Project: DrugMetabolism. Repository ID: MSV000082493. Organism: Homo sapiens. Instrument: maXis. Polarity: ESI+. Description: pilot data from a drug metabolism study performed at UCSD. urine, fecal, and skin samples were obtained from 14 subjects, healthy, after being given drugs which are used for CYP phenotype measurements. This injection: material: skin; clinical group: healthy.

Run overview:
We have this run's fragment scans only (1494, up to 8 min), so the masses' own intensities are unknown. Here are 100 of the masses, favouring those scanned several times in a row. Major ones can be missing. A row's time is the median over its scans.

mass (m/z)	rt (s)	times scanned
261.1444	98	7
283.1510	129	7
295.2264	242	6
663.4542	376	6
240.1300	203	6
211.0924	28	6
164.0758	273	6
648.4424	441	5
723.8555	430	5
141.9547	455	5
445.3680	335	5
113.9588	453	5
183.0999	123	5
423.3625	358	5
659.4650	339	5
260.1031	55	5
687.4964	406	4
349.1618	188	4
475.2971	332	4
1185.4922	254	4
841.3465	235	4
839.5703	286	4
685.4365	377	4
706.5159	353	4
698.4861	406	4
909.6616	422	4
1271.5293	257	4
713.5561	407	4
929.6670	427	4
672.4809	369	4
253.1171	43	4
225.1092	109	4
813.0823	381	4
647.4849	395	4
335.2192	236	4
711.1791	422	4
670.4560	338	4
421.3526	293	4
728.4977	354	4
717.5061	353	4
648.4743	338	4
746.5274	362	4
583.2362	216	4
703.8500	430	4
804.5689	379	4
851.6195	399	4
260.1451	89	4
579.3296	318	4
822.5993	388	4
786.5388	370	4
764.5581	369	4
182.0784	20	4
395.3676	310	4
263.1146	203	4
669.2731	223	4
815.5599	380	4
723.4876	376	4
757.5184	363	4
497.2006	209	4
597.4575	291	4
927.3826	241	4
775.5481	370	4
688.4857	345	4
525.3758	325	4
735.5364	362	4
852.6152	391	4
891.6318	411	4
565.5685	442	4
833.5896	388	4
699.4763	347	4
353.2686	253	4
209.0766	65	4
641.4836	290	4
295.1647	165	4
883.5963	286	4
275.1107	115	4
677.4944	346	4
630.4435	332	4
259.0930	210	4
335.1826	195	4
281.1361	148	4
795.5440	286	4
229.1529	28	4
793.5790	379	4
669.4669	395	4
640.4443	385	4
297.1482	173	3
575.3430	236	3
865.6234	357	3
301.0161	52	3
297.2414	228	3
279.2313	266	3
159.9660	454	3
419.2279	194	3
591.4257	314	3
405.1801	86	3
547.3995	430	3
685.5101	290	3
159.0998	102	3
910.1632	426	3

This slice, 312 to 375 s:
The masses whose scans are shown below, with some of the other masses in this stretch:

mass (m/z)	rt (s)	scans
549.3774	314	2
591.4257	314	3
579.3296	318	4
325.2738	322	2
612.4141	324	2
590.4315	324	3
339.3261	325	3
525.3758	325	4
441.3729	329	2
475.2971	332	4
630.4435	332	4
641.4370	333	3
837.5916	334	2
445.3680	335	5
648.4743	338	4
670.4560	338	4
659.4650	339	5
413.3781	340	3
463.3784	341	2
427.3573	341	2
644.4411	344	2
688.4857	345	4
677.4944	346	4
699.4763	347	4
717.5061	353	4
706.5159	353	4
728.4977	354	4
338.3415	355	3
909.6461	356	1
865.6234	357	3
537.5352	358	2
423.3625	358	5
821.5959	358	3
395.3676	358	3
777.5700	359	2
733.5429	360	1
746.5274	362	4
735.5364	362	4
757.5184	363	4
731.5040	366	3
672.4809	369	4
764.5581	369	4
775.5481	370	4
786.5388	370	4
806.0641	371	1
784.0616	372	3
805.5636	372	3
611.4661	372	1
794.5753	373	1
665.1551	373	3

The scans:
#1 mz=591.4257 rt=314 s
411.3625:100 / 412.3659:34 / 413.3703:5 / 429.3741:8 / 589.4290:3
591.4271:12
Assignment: Ion C35H59O7+, likely [M+H]+ of C35H58O7; structure open.
Peaks: 591.4271 = C35H59O7+ precursor; 429.3741 = C29H49O2+; 411.3625 = C29H47O+
Structure candidates for C35H58O7 [M+H]+, most likely first: CCC(CCC(C)C1CCC2C3C(=O)C=C4CC(OC5OC(CO)C(O)C(O)C5O)CCC4(C)C3CCC12C)C(C)C (0.47); other (0.53)

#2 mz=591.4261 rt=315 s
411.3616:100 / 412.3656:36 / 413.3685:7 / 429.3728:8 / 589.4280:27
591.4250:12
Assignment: Ion C35H59O7+, likely [M+H]+ of C35H58O7; structure open.
Peaks: 591.4250 = C35H59O7+ precursor; 429.3728 = C29H49O2+; 411.3616 = C29H47O+
Structure candidates for C35H58O7 [M+H]+, most likely first: CCC(CCC(C)C1CCC2C3C(=O)C=C4CC(OC5OC(CO)C(O)C(O)C5O)CCC4(C)C3CCC12C)C(C)C (0.47); other (0.53)

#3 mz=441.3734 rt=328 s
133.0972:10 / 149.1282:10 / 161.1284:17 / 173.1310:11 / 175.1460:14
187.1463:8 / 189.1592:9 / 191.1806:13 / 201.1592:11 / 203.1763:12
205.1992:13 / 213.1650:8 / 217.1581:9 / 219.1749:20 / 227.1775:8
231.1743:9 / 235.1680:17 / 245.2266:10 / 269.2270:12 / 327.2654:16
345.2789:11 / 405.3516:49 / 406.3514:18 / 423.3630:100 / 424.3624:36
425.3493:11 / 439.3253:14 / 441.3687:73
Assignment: Ion C30H49O2+, likely [M+H]+ of C30H48O2; structure open.
Peaks: 441.3687 = C30H49O2+ precursor; 423.3630 = C30H47O+; 405.3516 = C30H45+; 345.2789 = C23H37O2+; 327.2654 = C23H35O+; 269.2270 = C20H29+; 245.2266 = C18H29+; 235.1680 = C15H23O2+; 231.1743 = C16H23O+; 227.1775 = C17H23+; 219.1749 = C15H23O+; 217.1581 = C15H21O+; 213.1650 = C16H21+; 191.1806 = C14H23+; 187.1463 = C14H19+; 175.1460 = C13H19+; 173.1310 = C13H17+

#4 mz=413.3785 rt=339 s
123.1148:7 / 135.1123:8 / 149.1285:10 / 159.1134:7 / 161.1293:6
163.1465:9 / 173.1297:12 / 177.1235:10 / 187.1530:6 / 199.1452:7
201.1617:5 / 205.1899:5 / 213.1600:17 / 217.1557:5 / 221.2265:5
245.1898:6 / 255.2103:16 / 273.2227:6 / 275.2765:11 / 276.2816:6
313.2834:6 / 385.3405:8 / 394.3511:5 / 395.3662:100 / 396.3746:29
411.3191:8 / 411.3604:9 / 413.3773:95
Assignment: Ion formula C29H49O+; adduct and structure open. Likely class: Steroids and steroid derivatives.
Peaks: 413.3773 = C29H49O+ precursor; 395.3662 = C29H47+; 273.2227 = C19H29O+; 255.2103 = C19H27+; 245.1898 = C17H25O+; 221.2265 = C16H29+; 217.1557 = C15H21O+; 201.1617 = C15H21+; 199.1452 = C15H19+; 163.1465 = C12H19+; 123.1148 = C9H15+

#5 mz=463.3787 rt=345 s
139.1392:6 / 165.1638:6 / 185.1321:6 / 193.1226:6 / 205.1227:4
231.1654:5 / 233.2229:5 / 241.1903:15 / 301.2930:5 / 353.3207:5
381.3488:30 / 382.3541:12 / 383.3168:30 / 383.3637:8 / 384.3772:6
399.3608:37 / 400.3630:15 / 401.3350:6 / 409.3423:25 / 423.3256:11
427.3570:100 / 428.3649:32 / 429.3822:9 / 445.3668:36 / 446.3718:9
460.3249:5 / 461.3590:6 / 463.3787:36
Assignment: Ion formula C29H51O4+; adduct and structure open. Likely class: Steroids and steroid derivatives.
Peaks: 463.3787 = C29H51O4+ precursor; 445.3668 = C29H49O3+; 427.3570 = C29H47O2+; 409.3423 = C29H45O+; 399.3608 = C28H47O+; 383.3637 = C28H47+; 383.3168 = C23H43O4+; 381.3488 = C28H45+; 353.3207 = C26H41+; 233.2229 = C17H29+; 205.1227 = C13H17O2+; 193.1226 = C12H17O2+; 185.1321 = C14H17+; 165.1638 = C12H21+

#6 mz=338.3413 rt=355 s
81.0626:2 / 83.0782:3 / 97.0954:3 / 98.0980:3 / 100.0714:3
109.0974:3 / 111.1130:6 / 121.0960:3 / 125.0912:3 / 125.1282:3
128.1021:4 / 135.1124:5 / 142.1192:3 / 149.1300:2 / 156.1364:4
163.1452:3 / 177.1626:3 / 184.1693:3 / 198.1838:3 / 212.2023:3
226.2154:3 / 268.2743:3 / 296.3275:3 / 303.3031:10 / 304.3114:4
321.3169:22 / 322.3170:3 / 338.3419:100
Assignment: Tentatively the lipid FA 22:1 amide (C22H43NO, [M+H]+).

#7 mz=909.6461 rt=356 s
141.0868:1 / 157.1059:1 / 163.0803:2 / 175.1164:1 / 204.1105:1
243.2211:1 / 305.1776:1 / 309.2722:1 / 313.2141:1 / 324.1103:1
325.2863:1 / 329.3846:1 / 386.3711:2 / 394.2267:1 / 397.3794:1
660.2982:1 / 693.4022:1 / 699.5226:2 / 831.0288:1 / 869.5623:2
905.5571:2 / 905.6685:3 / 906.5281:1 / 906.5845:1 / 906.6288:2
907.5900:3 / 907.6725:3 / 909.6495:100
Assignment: Ion formula probably C46H94NaO15+. Another ion of the same compound would help confirm this.

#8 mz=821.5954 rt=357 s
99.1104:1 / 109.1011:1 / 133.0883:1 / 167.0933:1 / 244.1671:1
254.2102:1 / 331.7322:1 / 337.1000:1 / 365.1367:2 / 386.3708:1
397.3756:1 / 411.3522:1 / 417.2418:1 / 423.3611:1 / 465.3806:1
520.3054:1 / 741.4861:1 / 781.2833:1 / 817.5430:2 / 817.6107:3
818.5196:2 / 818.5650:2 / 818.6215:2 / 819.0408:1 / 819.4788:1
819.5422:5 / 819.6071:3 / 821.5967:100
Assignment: Ion formula probably C42H86NaO13+. Another ion of the same compound would help confirm this.

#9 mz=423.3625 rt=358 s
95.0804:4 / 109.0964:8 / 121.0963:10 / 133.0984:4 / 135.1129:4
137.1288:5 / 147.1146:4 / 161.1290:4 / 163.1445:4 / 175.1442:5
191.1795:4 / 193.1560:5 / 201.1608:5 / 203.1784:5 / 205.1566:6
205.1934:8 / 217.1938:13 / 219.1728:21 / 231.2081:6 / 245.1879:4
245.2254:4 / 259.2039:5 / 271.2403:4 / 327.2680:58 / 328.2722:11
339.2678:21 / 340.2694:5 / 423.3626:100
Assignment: Ion formula probably C30H47O+.
Peaks: 423.3626 = C30H47O+ precursor; 339.2678 = C24H35O+; 327.2680 = C23H35O+; 271.2403 = C20H31+; 259.2039 = C18H27O+; 245.2254 = C18H29+; 245.1879 = C17H25O+; 231.2081 = C17H27+; 219.1728 = C15H23O+; 217.1938 = C16H25+; 205.1934 = C15H25+; 205.1566 = C14H21O+; 203.1784 = C15H23+; 201.1608 = C15H21+; 193.1560 = C13H21O+; 191.1795 = C14H23+; 147.1146 = C11H15+

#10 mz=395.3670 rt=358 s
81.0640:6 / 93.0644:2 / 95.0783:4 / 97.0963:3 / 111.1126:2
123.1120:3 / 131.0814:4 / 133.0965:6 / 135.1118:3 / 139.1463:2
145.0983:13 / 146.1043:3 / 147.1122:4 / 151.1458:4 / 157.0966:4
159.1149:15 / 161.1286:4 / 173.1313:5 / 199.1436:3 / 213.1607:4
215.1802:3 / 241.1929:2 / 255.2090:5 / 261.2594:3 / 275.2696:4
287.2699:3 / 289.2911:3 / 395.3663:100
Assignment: Ion formula probably C29H47+.

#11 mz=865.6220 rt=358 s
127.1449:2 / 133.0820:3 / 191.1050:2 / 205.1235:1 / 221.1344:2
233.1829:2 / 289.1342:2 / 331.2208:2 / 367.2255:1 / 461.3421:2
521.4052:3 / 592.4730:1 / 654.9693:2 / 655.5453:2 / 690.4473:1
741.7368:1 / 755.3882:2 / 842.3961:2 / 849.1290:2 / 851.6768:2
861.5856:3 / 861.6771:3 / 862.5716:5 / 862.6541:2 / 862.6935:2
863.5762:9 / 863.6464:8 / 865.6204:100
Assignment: Ion formula probably C44H90NaO14+. Another ion of the same compound would help confirm this.

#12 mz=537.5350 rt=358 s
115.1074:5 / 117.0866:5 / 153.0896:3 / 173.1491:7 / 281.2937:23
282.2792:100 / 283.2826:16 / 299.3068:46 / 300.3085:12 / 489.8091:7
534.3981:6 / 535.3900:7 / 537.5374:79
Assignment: Tentatively N-[2-(hexadecanoylamino)ethyl]hexadecanamide, CCCCCCCCCCCCCCCC(=O)NCCNC(=O)CCCCCCCCCCCCCCC or a related isomer (C34H68N2O2, [M+H]+). Likely class: Fatty Acyls. A better scan would help confirm this.
Peaks: 537.5374 = C34H69N2O2+ precursor; 299.3068 = C18H39N2O+; 282.2792 = C18H36NO+; 281.2937 = C18H37N2+

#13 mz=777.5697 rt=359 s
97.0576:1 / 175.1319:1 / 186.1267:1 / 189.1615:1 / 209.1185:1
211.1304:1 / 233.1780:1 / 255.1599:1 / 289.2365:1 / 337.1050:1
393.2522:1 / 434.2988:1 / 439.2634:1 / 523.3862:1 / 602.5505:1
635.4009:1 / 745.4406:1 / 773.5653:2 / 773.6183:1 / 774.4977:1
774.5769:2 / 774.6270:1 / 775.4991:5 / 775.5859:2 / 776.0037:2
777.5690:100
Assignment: Ion formula C40H82NaO12+; adduct and structure open. Another ion of the same compound would help confirm this.

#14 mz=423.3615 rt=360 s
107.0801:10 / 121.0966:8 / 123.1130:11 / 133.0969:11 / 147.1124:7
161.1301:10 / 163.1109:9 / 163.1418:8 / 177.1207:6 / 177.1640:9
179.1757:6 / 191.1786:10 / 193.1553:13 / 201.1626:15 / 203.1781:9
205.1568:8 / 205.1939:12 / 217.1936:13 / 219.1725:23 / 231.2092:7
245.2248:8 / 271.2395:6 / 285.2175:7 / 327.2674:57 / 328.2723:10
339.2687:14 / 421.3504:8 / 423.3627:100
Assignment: Ion C30H47O+, likely [M+H]+ of C30H46O; structure open.
Peaks: 423.3627 = C30H47O+ precursor; 339.2687 = C24H35O+; 327.2674 = C23H35O+; 285.2175 = C20H29O+; 271.2395 = C20H31+; 245.2248 = C18H29+; 231.2092 = C17H27+; 219.1725 = C15H23O+; 217.1936 = C16H25+; 205.1939 = C15H25+; 205.1568 = C14H21O+; 203.1781 = C15H23+; 201.1626 = C15H21+; 191.1786 = C14H23+; 177.1640 = C13H21+; 163.1109 = C11H15O+; 161.1301 = C12H17+

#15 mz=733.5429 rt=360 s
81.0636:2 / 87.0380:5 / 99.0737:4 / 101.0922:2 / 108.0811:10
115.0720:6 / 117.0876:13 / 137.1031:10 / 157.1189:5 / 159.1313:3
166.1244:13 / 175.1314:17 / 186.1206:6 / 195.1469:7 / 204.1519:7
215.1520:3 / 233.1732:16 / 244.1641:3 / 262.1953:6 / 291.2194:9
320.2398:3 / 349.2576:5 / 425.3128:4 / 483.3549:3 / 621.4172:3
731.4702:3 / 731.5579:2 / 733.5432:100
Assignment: Ion formula probably C38H78NaO11+. Another ion of the same compound would help confirm this.

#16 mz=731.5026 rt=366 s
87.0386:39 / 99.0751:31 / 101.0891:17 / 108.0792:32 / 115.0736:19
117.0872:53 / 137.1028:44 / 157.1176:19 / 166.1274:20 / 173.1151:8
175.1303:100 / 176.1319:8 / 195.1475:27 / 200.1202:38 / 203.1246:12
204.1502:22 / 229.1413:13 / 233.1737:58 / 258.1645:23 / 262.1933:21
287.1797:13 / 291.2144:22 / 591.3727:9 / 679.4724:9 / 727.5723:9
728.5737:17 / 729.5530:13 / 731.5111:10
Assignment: Ion formula probably C41H73NaO7P+. Another ion of the same compound would help confirm this. Some main peaks are unassigned, so the spectrum may be mixed.

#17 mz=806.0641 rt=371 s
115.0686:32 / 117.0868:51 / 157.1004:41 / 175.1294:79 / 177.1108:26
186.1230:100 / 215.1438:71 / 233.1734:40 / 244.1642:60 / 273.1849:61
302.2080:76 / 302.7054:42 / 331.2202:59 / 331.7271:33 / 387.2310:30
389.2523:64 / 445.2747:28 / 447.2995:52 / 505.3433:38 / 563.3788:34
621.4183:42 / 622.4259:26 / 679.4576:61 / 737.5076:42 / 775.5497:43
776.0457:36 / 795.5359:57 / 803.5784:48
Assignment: Losses from the precursor: CH2O to 776.0457.

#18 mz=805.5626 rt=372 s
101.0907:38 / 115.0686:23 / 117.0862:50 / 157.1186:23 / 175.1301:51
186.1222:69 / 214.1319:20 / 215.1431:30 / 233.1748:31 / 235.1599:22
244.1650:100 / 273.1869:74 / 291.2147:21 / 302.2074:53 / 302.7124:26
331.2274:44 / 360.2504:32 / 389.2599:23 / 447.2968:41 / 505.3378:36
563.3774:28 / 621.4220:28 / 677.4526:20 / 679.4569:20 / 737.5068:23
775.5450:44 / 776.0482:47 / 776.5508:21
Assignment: Ion formula probably C46H79NO8P+. What was isolated is the M+1 isotope of that ion.

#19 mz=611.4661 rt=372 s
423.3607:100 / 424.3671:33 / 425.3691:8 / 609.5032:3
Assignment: Ion C39H63O5+, likely [M+H]+ of C39H62O5; structure open. A better scan would help confirm this.
Peaks: 423.3607 = C30H47O+

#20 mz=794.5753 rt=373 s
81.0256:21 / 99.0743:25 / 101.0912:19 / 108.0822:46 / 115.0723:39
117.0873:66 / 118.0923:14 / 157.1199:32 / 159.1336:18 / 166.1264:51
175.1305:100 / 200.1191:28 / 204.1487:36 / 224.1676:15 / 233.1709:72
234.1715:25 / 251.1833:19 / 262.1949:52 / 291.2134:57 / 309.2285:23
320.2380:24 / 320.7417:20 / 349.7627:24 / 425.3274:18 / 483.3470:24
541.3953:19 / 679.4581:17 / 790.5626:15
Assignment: Ion formula probably C43H82NNaO8P+. Another ion of the same compound would help confirm this.

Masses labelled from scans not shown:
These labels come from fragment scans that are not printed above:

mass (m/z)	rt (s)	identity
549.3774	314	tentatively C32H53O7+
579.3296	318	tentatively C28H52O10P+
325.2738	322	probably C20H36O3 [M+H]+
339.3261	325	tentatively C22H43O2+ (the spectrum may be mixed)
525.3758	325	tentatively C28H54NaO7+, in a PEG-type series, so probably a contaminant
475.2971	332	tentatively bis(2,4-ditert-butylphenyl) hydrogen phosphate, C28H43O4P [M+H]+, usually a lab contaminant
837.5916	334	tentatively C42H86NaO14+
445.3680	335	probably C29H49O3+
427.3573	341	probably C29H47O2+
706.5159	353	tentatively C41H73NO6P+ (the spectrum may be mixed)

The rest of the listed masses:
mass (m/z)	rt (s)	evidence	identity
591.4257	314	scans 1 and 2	probably C35H58O7 [M+H]+
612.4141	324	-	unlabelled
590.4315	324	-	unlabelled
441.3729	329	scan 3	probably C30H48O2 [M+H]+
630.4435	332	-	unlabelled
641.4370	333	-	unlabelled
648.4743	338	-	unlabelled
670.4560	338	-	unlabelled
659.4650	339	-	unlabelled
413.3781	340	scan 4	C29H49O+
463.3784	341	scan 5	C29H51O4+
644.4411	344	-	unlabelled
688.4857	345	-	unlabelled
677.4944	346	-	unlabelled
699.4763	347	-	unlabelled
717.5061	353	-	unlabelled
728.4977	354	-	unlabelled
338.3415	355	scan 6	tentatively FA 22:1 amide, C22H43NO [M+H]+, usually a lab contaminant
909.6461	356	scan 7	tentatively C46H94NaO15+
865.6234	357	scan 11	tentatively C44H90NaO14+
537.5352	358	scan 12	tentatively N-[2-(hexadecanoylamino)ethyl]hexadecanamide or an isomer, C34H68N2O2 [M+H]+, usually a lab contaminant
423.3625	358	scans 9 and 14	probably C30H46O [M+H]+
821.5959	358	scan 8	tentatively C42H86NaO13+
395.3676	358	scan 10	tentatively C29H47+
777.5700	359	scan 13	probably C40H82NaO12+
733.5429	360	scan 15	tentatively C38H78NaO11+
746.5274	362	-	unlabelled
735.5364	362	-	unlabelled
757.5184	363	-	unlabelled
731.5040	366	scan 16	tentatively C41H73NaO7P+ (the spectrum may be mixed)
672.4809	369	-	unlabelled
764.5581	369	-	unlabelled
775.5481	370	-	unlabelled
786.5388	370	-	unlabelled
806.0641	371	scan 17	unlabelled
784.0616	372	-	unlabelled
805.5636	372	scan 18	perhaps an isotope peak of C46H79NO8P+
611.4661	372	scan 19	probably C39H62O5 [M+H]+
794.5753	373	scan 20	tentatively C43H82NNaO8P+
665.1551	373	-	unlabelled